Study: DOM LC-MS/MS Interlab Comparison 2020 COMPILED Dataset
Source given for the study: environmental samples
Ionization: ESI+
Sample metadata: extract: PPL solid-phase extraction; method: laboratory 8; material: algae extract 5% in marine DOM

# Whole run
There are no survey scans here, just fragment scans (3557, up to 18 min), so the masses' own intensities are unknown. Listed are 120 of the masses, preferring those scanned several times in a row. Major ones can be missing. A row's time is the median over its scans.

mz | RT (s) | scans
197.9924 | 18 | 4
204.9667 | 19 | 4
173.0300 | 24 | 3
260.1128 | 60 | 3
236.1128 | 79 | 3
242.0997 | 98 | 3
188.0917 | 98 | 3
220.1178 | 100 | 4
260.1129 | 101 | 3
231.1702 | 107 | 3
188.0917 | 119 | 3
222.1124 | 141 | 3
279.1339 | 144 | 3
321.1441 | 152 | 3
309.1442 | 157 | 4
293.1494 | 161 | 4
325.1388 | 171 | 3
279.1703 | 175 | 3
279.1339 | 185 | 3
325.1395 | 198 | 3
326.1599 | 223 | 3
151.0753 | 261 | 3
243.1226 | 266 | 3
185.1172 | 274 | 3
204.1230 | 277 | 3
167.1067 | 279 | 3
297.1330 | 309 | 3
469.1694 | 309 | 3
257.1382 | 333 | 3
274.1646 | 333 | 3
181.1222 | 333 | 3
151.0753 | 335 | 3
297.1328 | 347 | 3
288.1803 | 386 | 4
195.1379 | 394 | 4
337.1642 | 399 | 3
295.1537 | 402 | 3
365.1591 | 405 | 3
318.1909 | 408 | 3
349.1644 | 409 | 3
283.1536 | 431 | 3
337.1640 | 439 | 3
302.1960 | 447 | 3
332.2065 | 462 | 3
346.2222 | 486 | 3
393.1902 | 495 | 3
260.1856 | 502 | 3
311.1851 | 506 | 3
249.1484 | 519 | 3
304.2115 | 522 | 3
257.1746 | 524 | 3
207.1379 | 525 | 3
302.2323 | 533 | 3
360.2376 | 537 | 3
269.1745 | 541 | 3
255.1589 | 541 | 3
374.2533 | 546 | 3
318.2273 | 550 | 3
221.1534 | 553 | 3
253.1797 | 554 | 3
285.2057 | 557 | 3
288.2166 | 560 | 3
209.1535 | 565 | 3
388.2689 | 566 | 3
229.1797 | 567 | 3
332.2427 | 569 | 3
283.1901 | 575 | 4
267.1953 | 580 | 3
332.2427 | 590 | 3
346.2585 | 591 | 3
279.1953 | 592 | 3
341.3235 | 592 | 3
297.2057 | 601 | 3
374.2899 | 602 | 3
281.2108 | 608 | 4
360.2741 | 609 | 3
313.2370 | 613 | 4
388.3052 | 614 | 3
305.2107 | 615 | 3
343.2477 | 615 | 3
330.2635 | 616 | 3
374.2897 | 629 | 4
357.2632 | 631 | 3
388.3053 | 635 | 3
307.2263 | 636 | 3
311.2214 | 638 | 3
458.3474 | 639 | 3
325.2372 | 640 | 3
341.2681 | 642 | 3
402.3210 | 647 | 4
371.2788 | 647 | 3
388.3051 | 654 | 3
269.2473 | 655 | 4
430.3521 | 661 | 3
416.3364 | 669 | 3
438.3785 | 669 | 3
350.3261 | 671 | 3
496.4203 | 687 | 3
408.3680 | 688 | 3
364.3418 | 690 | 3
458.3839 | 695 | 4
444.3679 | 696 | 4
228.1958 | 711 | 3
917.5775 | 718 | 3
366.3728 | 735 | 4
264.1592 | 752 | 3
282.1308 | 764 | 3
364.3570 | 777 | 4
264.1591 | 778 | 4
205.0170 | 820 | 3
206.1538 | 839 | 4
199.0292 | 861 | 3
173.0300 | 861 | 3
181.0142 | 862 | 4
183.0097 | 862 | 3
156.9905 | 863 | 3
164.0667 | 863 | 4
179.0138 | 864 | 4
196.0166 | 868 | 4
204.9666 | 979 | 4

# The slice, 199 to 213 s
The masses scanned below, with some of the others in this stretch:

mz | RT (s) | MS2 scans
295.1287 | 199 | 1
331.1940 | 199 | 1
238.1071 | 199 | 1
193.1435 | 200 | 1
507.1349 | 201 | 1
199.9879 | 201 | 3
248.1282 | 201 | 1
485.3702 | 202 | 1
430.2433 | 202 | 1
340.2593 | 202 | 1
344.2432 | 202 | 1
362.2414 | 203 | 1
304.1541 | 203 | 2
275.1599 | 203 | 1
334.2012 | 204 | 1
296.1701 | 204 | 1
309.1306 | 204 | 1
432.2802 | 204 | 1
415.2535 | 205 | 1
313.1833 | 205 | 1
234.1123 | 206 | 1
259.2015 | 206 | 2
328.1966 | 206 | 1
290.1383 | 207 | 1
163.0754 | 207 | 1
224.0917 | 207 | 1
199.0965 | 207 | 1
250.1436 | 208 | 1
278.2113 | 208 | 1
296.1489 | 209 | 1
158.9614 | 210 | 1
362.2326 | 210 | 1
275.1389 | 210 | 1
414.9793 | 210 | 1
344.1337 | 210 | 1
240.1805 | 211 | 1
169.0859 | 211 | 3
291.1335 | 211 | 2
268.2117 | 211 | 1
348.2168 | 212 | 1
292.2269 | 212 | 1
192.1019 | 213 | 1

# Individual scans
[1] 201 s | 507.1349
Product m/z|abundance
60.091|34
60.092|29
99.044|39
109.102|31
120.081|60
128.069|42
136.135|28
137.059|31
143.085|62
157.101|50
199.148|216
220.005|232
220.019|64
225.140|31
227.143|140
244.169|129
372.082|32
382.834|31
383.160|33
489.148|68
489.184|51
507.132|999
Fragments with one fitting formula: 157.101 C12H13+, 120.081 C8H10N+, 109.102 C8H13+, 99.044 C5H7O2+. No formula scored well. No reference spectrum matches.

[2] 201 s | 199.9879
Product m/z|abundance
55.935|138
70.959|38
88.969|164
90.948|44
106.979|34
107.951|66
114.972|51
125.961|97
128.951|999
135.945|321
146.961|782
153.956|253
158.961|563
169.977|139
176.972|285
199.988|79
Likely inorganic or metal-containing ion.

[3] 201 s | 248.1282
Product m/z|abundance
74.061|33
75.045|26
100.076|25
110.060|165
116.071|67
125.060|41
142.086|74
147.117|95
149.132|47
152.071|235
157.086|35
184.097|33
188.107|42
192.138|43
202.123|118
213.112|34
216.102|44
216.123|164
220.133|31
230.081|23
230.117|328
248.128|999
Ion formula C14H18NO3+; adduct and structure open.
Peak formulas, by exact mass: 74.061 = C3H8NO+ (C11H10O2 lost) | 75.045 = C3H7O2+ (C11H11NO lost) | 100.076 = C5H10NO+ (C9H8O2 lost) | 110.060 = C6H8NO+ (C8H10O2 lost) | 116.071 = C5H10NO2+ (C9H8O lost) | 125.060 = C7H9O2+ (C7H9NO lost) | 142.086 = C7H12NO2+ (C7H6O lost) | 147.117 = C11H15+ (C3H3NO3 lost) | 149.132 = C11H17+ (C3HNO3 lost) | 152.071 = C8H10NO2+ (C6H8O lost) | 157.086 = C8H13O3+ (C6H5N lost) | 184.097 = C9H14NO3+ (C5H4 lost) | 188.107 = C12H14NO+ (C2H4O2 lost) | 192.138 = C12H18NO+ (C2O2 lost) | 202.123 = C13H16NO+ (CH2O2 lost) | 216.102 = C13H14NO2+ (CH4O lost) | 220.133 = C13H18NO2+ (CO lost) | 230.117 = C14H16NO2+ (H2O lost) | 248.128 = C14H18NO3+ (precursor)

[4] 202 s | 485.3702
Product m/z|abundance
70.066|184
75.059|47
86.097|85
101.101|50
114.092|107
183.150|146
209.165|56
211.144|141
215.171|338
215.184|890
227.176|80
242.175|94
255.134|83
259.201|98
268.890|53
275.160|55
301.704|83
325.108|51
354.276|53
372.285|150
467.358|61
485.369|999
Fragments with one fitting formula: 114.092 C6H12NO+, 86.097 C5H12N+. No formula scored well. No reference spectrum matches.

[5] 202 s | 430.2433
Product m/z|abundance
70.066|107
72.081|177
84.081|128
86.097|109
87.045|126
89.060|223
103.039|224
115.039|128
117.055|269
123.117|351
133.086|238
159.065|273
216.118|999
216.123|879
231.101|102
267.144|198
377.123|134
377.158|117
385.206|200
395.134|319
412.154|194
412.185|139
Fragments with one fitting formula: 159.065 C7H11O4+, 133.086 C6H13O3+, 123.117 C9H15+, 117.055 C5H9O3+, 115.039 C5H7O3+, 103.039 C4H7O3+, 89.060 C4H9O2+, 87.045 C4H7O2+, 86.097 C5H12N+, 84.081 C5H10N+, 72.081 C4H10N+, 70.066 C4H8N+. No formula scored well. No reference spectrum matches.

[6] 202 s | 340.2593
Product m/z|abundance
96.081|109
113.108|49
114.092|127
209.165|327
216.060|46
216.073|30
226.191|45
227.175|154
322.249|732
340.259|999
[M+H]+ of C18H33N3O3, probably O=C1CCCCCNC(=O)CCCCCNC(=O)CCCCCN1. Likely class: Lactams.
Peak formulas, by exact mass: 96.081 = C6H10N+ | 113.108 = C6H13N2+ | 114.092 = C6H12NO+ | 209.165 = C12H21N2O+ (C6H13NO2 lost) | 226.191 = C12H24N3O+ (C6H10O2 lost) | 227.175 = C12H23N2O2+ (C6H11NO lost) | 322.249 = C18H32N3O2+ (H2O lost) | 340.259 = C18H34N3O3+ (precursor)
Ranked candidates for C18H33N3O3 [M+H]+: O=C1CCCCCNC(=O)CCCCCNC(=O)CCCCCN1 (0.75) | not listed (0.25)

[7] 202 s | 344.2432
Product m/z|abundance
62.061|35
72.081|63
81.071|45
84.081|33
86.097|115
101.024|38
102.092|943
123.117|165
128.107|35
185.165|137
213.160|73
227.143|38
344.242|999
Tentative composition C18H34NO5+.
Peak formulas, by exact mass: 72.081 = C4H10N+ | 81.071 = C6H9+ | 86.097 = C5H12N+ | 102.092 = C5H12NO+ | 123.117 = C9H15+ | 227.143 = C16H19O+ | 344.242 = C18H34NO5+ (precursor)

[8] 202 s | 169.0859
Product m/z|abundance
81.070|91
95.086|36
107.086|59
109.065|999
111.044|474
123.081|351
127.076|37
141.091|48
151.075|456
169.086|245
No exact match. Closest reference: 3-hydroxy-4,6-nonadienoic acid, CCC=CC=CC(O)CC(=O)O ([M+H-H2O]+ 153.0910), shifted by +15.9949 (+O). Ion formula C9H13O3+. Treat the relationship as a lead only.
Peak formulas, by exact mass: 81.070 = C6H9+ (C3H4O3 lost) | 107.086 = C8H11+ (CH2O3 lost) | 109.065 = C7H9O+ (C2H4O2 lost) | 111.044 = C6H7O2+ (C3H6O lost) | 123.081 = C8H11O+ (CH2O2 lost) | 127.076 = C7H11O2+ (C2H2O lost) | 151.075 = C9H11O2+ (H2O lost) | 169.086 = C9H13O3+ (precursor)

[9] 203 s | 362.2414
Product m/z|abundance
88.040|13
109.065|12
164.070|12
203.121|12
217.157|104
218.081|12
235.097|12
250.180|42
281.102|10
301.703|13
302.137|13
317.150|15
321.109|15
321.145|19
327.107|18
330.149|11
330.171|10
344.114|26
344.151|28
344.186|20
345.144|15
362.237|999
Appears at about the same time as scan 6, and together they fit one molecule, C18H33N3O3, as [M+H]+ there and [M+Na]+ here. Going by this scan only: Fragments with one fitting formula: 109.065 C7H9O+, 88.040 C3H6NO2+. No formula scored well. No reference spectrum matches.

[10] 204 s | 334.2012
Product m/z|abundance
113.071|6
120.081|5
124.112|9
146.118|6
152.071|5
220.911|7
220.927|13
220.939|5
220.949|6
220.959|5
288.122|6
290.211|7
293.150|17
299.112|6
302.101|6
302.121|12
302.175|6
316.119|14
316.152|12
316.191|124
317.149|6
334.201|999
Likely formula C19H27NO4 ([M+H]+, ion C19H28NO4+).
Peak formulas, by exact mass: 120.081 = C8H10N+ | 124.112 = C8H14N+ | 146.118 = C7H16NO2+ (C12H12O2 lost) | 152.071 = C8H10NO2+ (C11H18O2 lost) | 302.175 = C18H24NO3+ (CH4O lost) | 316.191 = C19H26NO3+ (H2O lost) | 334.201 = C19H28NO4+ (precursor)
Ranked candidates for C19H27NO4 [M+H]+: Drotebanol, COc1ccc2c(c1OC)C13CCN(C)C(C2)C1(O)CCC(O)C3 (0.47) | CC1CN2C(=O)C3CCCC4(O)C(O)CCC45C(=O)C1CC2C35C (0.04) | O=C1CC2C3CCC4CCN5CCC4(C3CCC2(C(=O)O)C1)C5O (in silico) (0.03) | not listed (0.46)

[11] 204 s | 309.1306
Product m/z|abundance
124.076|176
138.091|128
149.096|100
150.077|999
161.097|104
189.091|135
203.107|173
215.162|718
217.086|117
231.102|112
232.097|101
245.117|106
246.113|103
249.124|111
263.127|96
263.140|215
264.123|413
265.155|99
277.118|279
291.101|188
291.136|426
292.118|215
Ion formula C12H17N6O4+; adduct and structure open. This scan alone may not settle the call.

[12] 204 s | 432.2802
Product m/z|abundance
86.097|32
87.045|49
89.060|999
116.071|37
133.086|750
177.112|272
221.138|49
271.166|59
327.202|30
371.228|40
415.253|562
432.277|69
[M+NH4]+ of C18H38O10, probably Nonaethylene glycol, OCCOCCOCCOCCOCCOCCOCCOCCOCCO. Likely class: Organooxygen compounds.
Peak formulas, by exact mass: 87.045 = C4H7O2+ | 89.060 = C4H9O2+ (*CCOCCO) | 133.086 = C6H13O3+ (*CCOCCOCCO) | 177.112 = C8H17O4+ (*CCOCCOCCOCCO) | 221.138 = C10H21O5+ (*CCOCCOCCOCCOCCO) | 415.253 = C18H39O10+ (NH3 lost) | 432.277 = C18H42NO10+ (precursor)
Ranked candidates for C18H38O10 [M+NH4]+: Nonaethylene glycol, OCCOCCOCCOCCOCCOCCOCCOCCOCCO (0.87) | not listed (0.13)

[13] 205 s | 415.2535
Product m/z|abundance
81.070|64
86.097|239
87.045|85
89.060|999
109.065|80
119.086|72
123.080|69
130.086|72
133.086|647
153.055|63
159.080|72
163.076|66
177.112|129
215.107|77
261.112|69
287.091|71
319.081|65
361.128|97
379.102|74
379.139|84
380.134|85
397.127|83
Appears at about the same time as scan 12, and together they fit one molecule, C18H38O10, as [M+NH4]+ there and [M+H]+ here. From this scan alone: Fragments with one fitting formula: 153.055 C8H9O3+, 133.086 C6H13O3+, 130.086 C6H12NO2+, 123.080 C8H11O+, 119.086 C9H11+, 109.065 C7H9O+, 89.060 C4H9O2+, 87.045 C4H7O2+, 86.097 C5H12N+, 81.070 C6H9+. No formula scored well. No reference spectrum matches.

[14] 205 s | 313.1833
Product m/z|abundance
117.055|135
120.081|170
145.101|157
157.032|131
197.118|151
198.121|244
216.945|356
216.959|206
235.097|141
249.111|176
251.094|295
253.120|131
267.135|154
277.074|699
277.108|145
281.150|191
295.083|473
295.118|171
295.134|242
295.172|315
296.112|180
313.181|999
Fragments with one fitting formula: 117.055 C5H9O3+. No formula scored well. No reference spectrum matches.

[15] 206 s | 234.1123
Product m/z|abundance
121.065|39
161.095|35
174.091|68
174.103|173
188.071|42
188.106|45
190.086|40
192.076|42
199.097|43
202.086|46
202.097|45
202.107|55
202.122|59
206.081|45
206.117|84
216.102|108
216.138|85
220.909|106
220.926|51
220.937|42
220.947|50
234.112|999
Ion formula C13H16NO3+; adduct and structure open.

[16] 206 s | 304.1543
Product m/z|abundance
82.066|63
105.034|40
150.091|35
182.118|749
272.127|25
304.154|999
Level 2: Cocaine | C17H21NO4 | [M+H]+ | COC(=O)C1C(OC(=O)c2ccccc2)CC2CCC1N2C.
Peak formulas, by exact mass: 82.066 = C5H8N+ | 105.034 = C7H5O+ benzoyl | 150.091 = C9H12NO+ (C8H10O3 lost) | 182.118 = C10H16NO2+ (*C1CC2CCC(C1C(=O)OC)N2C) | 304.154 = C17H22NO4+ (precursor)

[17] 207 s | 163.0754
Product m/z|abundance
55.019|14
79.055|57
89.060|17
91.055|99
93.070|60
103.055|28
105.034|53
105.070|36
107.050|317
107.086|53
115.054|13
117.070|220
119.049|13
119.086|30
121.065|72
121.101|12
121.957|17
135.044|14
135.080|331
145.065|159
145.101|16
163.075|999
Ion formula C10H11O2+; adduct and structure open.
Peak formulas, by exact mass: 55.019 = C3H3O+ (C7H8O lost) | 79.055 = C6H7+ (C4H4O2 lost) | 91.055 = C7H7+ (C3H4O2 lost) | 93.070 = C7H9+ (C3H2O2 lost) | 103.055 = C8H7+ (C2H4O2 lost) | 105.034 = C7H5O+ (C3H6O lost) | 105.070 = C8H9+ (C2H2O2 lost) | 107.050 = C7H7O+ (C3H4O lost) | 107.086 = C8H11+ (C2O2 lost) | 117.070 = C9H9+ (CH2O2 lost) | 119.086 = C9H11+ (CO2 lost) | 121.065 = C8H9O+ (C2H2O lost) | 135.044 = C8H7O2+ (C2H4 lost) | 135.080 = C9H11O+ (CO lost) | 145.065 = C10H9O+ (H2O lost) | 163.075 = C10H11O2+ (precursor)

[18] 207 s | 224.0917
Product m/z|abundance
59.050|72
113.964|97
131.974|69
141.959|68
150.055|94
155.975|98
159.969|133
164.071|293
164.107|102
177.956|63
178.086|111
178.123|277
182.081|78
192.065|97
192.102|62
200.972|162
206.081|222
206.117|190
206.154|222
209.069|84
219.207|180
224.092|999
Ion formula C11H14NO4+; adduct and structure open.

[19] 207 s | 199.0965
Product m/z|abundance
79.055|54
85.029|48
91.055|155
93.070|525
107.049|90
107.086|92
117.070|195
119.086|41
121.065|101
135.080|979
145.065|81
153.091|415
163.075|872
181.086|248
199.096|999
Ion formula C10H15O4+; adduct and structure open.
Peak formulas, by exact mass: 79.055 = C6H7+ (C4H8O4 lost) | 85.029 = C4H5O2+ (C6H10O2 lost) | 91.055 = C7H7+ (C3H8O4 lost) | 93.070 = C7H9+ (C3H6O4 lost) | 107.049 = C7H7O+ (C3H8O3 lost) | 107.086 = C8H11+ (C2H4O4 lost) | 117.070 = C9H9+ | 119.086 = C9H11+ (CH4O4 lost) | 121.065 = C8H9O+ (C2H6O3 lost) | 135.080 = C9H11O+ (CH2O2 + H2O lost) | 145.065 = C10H9O+ (3 H2O lost) | 153.091 = C9H13O2+ (CH2O2 lost) | 163.075 = C10H11O2+ (2 H2O lost) | 181.086 = C10H13O3+ (H2O lost) | 199.096 = C10H15O4+ (precursor)

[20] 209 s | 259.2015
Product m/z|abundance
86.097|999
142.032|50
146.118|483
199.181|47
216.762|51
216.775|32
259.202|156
[M+H]+ of C13H26N2O3; probably Leu-leu-ome, COC(=O)C(CC(C)C)NC(=O)C(N)CC(C)C or a near isomer. Likely class: Carboxylic acids and derivatives.
Peak formulas, by exact mass: 86.097 = C5H12N+ (C8H15NO3 lost) | 146.118 = C7H16NO2+ (C6H11NO lost) | 199.181 = C11H23N2O+ (C2H4O2 lost) | 259.202 = C13H27N2O3+ (precursor)
Ranked candidates for C13H26N2O3 [M+H]+: Leu-leu-ome, COC(=O)C(CC(C)C)NC(=O)C(N)CC(C)C (0.26) | not listed (0.74)

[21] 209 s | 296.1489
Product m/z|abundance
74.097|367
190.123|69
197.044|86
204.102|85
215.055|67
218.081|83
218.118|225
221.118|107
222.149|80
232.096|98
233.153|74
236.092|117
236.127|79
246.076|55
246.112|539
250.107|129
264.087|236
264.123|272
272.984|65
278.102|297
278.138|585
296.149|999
Likely formula C15H21NO5 ([M+H]+, ion C15H22NO5+).
Peak formulas, by exact mass: 74.097 = C4H12N+ | 190.123 = C12H16NO+ (C3H6O4 lost) | 197.044 = C9H9O5+ (C6H13N lost) | 204.102 = C12H14NO2+ (C3H8O3 lost) | 218.081 = C12H12NO3+ | 218.118 = C13H16NO2+ (C2H6O3 lost) | 221.118 = C13H17O3+ (C2H5NO2 lost) | 222.149 = C13H20NO2+ (C2H2O3 lost) | 232.096 = C13H14NO3+ | 236.092 = C12H14NO4+ (C3H8O lost) | 246.112 = C14H16NO3+ | 278.138 = C15H20NO4+ (H2O lost) | 296.149 = C15H22NO5+ (precursor)

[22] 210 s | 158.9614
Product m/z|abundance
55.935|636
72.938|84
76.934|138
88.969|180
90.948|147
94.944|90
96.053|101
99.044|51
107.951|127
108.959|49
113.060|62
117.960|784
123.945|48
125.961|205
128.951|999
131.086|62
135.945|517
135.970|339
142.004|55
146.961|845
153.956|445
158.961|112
Likely salt cluster ion.

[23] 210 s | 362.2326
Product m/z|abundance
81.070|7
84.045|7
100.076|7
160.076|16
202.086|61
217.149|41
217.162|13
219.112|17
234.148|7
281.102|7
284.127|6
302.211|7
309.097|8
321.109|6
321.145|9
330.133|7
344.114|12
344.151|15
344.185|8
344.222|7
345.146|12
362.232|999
Tentative composition C21H32NO4+.

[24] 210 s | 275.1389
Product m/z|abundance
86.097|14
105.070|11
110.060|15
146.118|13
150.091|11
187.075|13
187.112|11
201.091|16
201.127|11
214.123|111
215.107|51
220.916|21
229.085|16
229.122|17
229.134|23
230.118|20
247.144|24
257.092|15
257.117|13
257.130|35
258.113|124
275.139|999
Ion formula C15H19N2O3+; adduct and structure open.
Peak formulas, by exact mass: 86.097 = C5H12N+ (C10H7NO3 lost) | 105.070 = C8H9+ (C7H10N2O3 lost) | 110.060 = C6H8NO+ (C9H11NO2 lost) | 150.091 = C9H12NO+ (C6H7NO2 lost) | 187.075 = C12H11O2+ (C3H8N2O lost) | 187.112 = C13H15O+ (C2H4N2O2 lost) | 201.091 = C13H13O2+ (C2H6N2O lost) | 201.127 = C14H17O+ (CH2N2O2 lost) | 214.123 = C14H16NO+ (CH3NO2 lost) | 215.107 = C14H15O2+ (CH4N2O lost) | 229.134 = C14H17N2O+ (CH2O2 lost) | 230.118 = C14H16NO2+ (CH3NO lost) | 247.144 = C14H19N2O2+ (CO lost) | 257.130 = C15H17N2O2+ (H2O lost) | 258.113 = C15H16NO3+ (NH3 lost) | 275.139 = C15H19N2O3+ (precursor)

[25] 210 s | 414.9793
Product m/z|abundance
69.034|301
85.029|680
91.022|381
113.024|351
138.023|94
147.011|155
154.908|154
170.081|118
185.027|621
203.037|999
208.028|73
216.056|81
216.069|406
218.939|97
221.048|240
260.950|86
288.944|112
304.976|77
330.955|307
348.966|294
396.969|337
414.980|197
Fragments with one fitting formula: 113.024 C5H5O3+, 85.029 C4H5O2+, 69.034 C4H5O+. No formula scored well. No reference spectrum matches.

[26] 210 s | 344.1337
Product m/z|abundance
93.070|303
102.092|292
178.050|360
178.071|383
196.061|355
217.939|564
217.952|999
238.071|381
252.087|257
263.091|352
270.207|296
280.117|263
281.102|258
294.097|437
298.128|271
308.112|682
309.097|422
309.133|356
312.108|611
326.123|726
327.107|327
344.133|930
Likely formula C15H21NO8 ([M+H]+, ion C15H22NO8+).
Peak formulas, by exact mass: 93.070 = C7H9+ | 102.092 = C5H12NO+ | 178.050 = C9H8NO3+ (C6H14O5 lost) | 178.071 = C6H12NO5+ (C9H10O3 lost) | 196.061 = C9H10NO4+ (C6H12O4 lost) | 238.071 = C11H12NO5+ (C4H10O3 lost) | 252.087 = C12H14NO5+ (C3H8O3 lost) | 263.091 = C14H15O5+ | 281.102 = C14H17O6+ (CH5NO2 lost) | 294.097 = C14H16NO6+ | 309.097 = C15H17O7+ (H2O + NH3 lost) | 312.108 = C14H18NO7+ (CH4O lost) | 327.107 = C15H19O8+ (NH3 lost) | 344.133 = C15H22NO8+ (precursor)
Ranked candidates: O=C(O)C(Cc1ccccc1)NCC(O)C(O)C(O)C(O)C(=O)O as [M+H]+ (0.50) | O=CC(NC(Cc1ccc(O)cc1)C(=O)O)C(O)C(O)C(O)CO as [M+H]+ (in silico) (0.06) | CC12OC1CC1(O)C3(C)COC(=O)C3(O)C3CC21C(O)C(=O)O3 as [M+NH4]+ (0.03) | not listed (0.41)

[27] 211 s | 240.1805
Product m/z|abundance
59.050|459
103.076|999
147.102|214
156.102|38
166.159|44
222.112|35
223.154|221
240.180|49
C10H22O5, seen as [M+NH4]+; assigned to Tetraglyme, COCCOCCOCCOCCOC. Likely class: Organooxygen compounds.
Peak formulas, by exact mass: 59.050 = C3H7O+ | 103.076 = C5H11O2+ (*CCOCCOC) | 147.102 = C7H15O3+ (*CCOCCOCCOC) | 223.154 = C10H23O5+ (NH3 lost) | 240.180 = C10H26NO5+ (precursor)
Ranked candidates for C10H22O5 [M+NH4]+: Tetraglyme, COCCOCCOCCOCCOC (0.91) | not listed (0.09)

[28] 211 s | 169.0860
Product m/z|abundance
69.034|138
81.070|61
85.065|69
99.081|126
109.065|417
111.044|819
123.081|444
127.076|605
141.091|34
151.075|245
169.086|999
Ion formula C9H13O3+; adduct and structure open.
Peak formulas, by exact mass: 69.034 = C4H5O+ (C5H8O2 lost) | 81.070 = C6H9+ (C3H4O3 lost) | 85.065 = C5H9O+ (C4H4O2 lost) | 99.081 = C6H11O+ (C3H2O2 lost) | 109.065 = C7H9O+ (C2H4O2 lost) | 111.044 = C6H7O2+ (C3H6O lost) | 123.081 = C8H11O+ (CH2O2 lost) | 127.076 = C7H11O2+ (C2H2O lost) | 141.091 = C8H13O2+ (CO lost) | 151.075 = C9H11O2+ (H2O lost) | 169.086 = C9H13O3+ (precursor)
Ranked candidates for C9H12O3 [M+H]+: 3-methyl-2-(3-oxobutyl)-2H-furan-5-one, CC(=O)CCC1OC(=O)C=C1C (0.18) | Epoxyoxophorone, CC1(C)CC(=O)C2OC2(C)C1=O (0.04) | 2-(3-oxobutyl)cyclopentane-1,3-dione, CC(=O)CCC1C(=O)CCC1=O (0.03) | CC(=O)CCC1=C(C)COC1=O (in silico) (0.03) | not listed (0.72)

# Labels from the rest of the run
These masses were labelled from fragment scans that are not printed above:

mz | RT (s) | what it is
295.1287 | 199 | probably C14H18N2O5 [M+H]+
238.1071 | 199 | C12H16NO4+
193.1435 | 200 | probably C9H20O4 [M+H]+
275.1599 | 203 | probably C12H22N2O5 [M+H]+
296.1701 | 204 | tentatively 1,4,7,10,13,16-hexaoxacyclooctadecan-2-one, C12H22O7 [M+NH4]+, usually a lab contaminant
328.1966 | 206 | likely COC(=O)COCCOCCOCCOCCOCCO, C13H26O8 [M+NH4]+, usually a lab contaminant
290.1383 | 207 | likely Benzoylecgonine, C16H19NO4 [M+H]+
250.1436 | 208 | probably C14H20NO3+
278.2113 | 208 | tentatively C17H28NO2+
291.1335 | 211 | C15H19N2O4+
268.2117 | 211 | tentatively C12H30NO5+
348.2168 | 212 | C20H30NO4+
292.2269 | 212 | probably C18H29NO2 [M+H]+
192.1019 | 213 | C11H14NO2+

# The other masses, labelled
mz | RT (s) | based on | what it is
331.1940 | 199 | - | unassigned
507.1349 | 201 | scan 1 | unassigned
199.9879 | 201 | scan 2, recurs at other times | probably an inorganic or metal-containing ion (perhaps background, or a peak's tail)
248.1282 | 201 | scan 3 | C14H18NO3+
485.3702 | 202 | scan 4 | unassigned
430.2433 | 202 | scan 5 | unassigned
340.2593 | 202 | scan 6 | likely O=C1CCCCCNC(=O)CCCCCNC(=O)CCCCCN1, C18H33N3O3 [M+H]+, usually a lab contaminant
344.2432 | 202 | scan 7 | tentatively C18H34NO5+
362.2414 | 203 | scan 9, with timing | probably [M+Na]+ of the molecule that gives 340.2593 (likely O=C1CCCCCNC(=O)CCCCCNC(=O)CCCCCN1), usually a lab contaminant
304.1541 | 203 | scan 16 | putatively Cocaine, C17H21NO4 [M+H]+
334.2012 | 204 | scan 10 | probably C19H27NO4 [M+H]+
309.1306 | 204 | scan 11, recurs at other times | probably C12H17N6O4+ (perhaps background, or a peak's tail)
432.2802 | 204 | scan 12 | likely Nonaethylene glycol, C18H38O10 [M+NH4]+, usually a lab contaminant
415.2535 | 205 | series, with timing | probably [M+H]+ of the molecule that gives 432.2802 (likely Nonaethylene glycol), usually a lab contaminant
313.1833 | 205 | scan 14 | unassigned
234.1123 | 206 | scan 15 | probably C13H16NO3+
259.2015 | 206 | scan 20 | likely Leu-leu-ome or an isomer, C13H26N2O3 [M+H]+
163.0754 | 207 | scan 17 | C10H11O2+
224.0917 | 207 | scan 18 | probably C11H14NO4+
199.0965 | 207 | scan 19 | C10H15O4+
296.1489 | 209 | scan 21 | probably C15H21NO5 [M+H]+
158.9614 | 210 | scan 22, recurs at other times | probably a salt cluster ion (perhaps background, or a peak's tail)
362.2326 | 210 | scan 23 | tentatively C21H32NO4+
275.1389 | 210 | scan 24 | C15H19N2O3+
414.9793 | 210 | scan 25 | unassigned
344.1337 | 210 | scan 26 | probably C15H21NO8 [M+H]+
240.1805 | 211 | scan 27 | Tetraglyme, C10H22O5 [M+NH4]+, usually a lab contaminant
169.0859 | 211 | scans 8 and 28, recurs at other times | C9H13O3+ (perhaps background, or a peak's tail)

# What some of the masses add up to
- At 202 s, 2 masses probably come from one molecule, likely O=C1CCCCCNC(=O)CCCCCNC(=O)CCCCCN1 (C18H33N3O3), usually a lab contaminant: 340.2593 [M+H]+ and 362.2414 [M+Na]+.
- At 204 s, 2 masses probably come from one molecule, likely Nonaethylene glycol (C18H38O10), usually a lab contaminant: 432.2802 [M+NH4]+ and 415.2535 [M+H]+.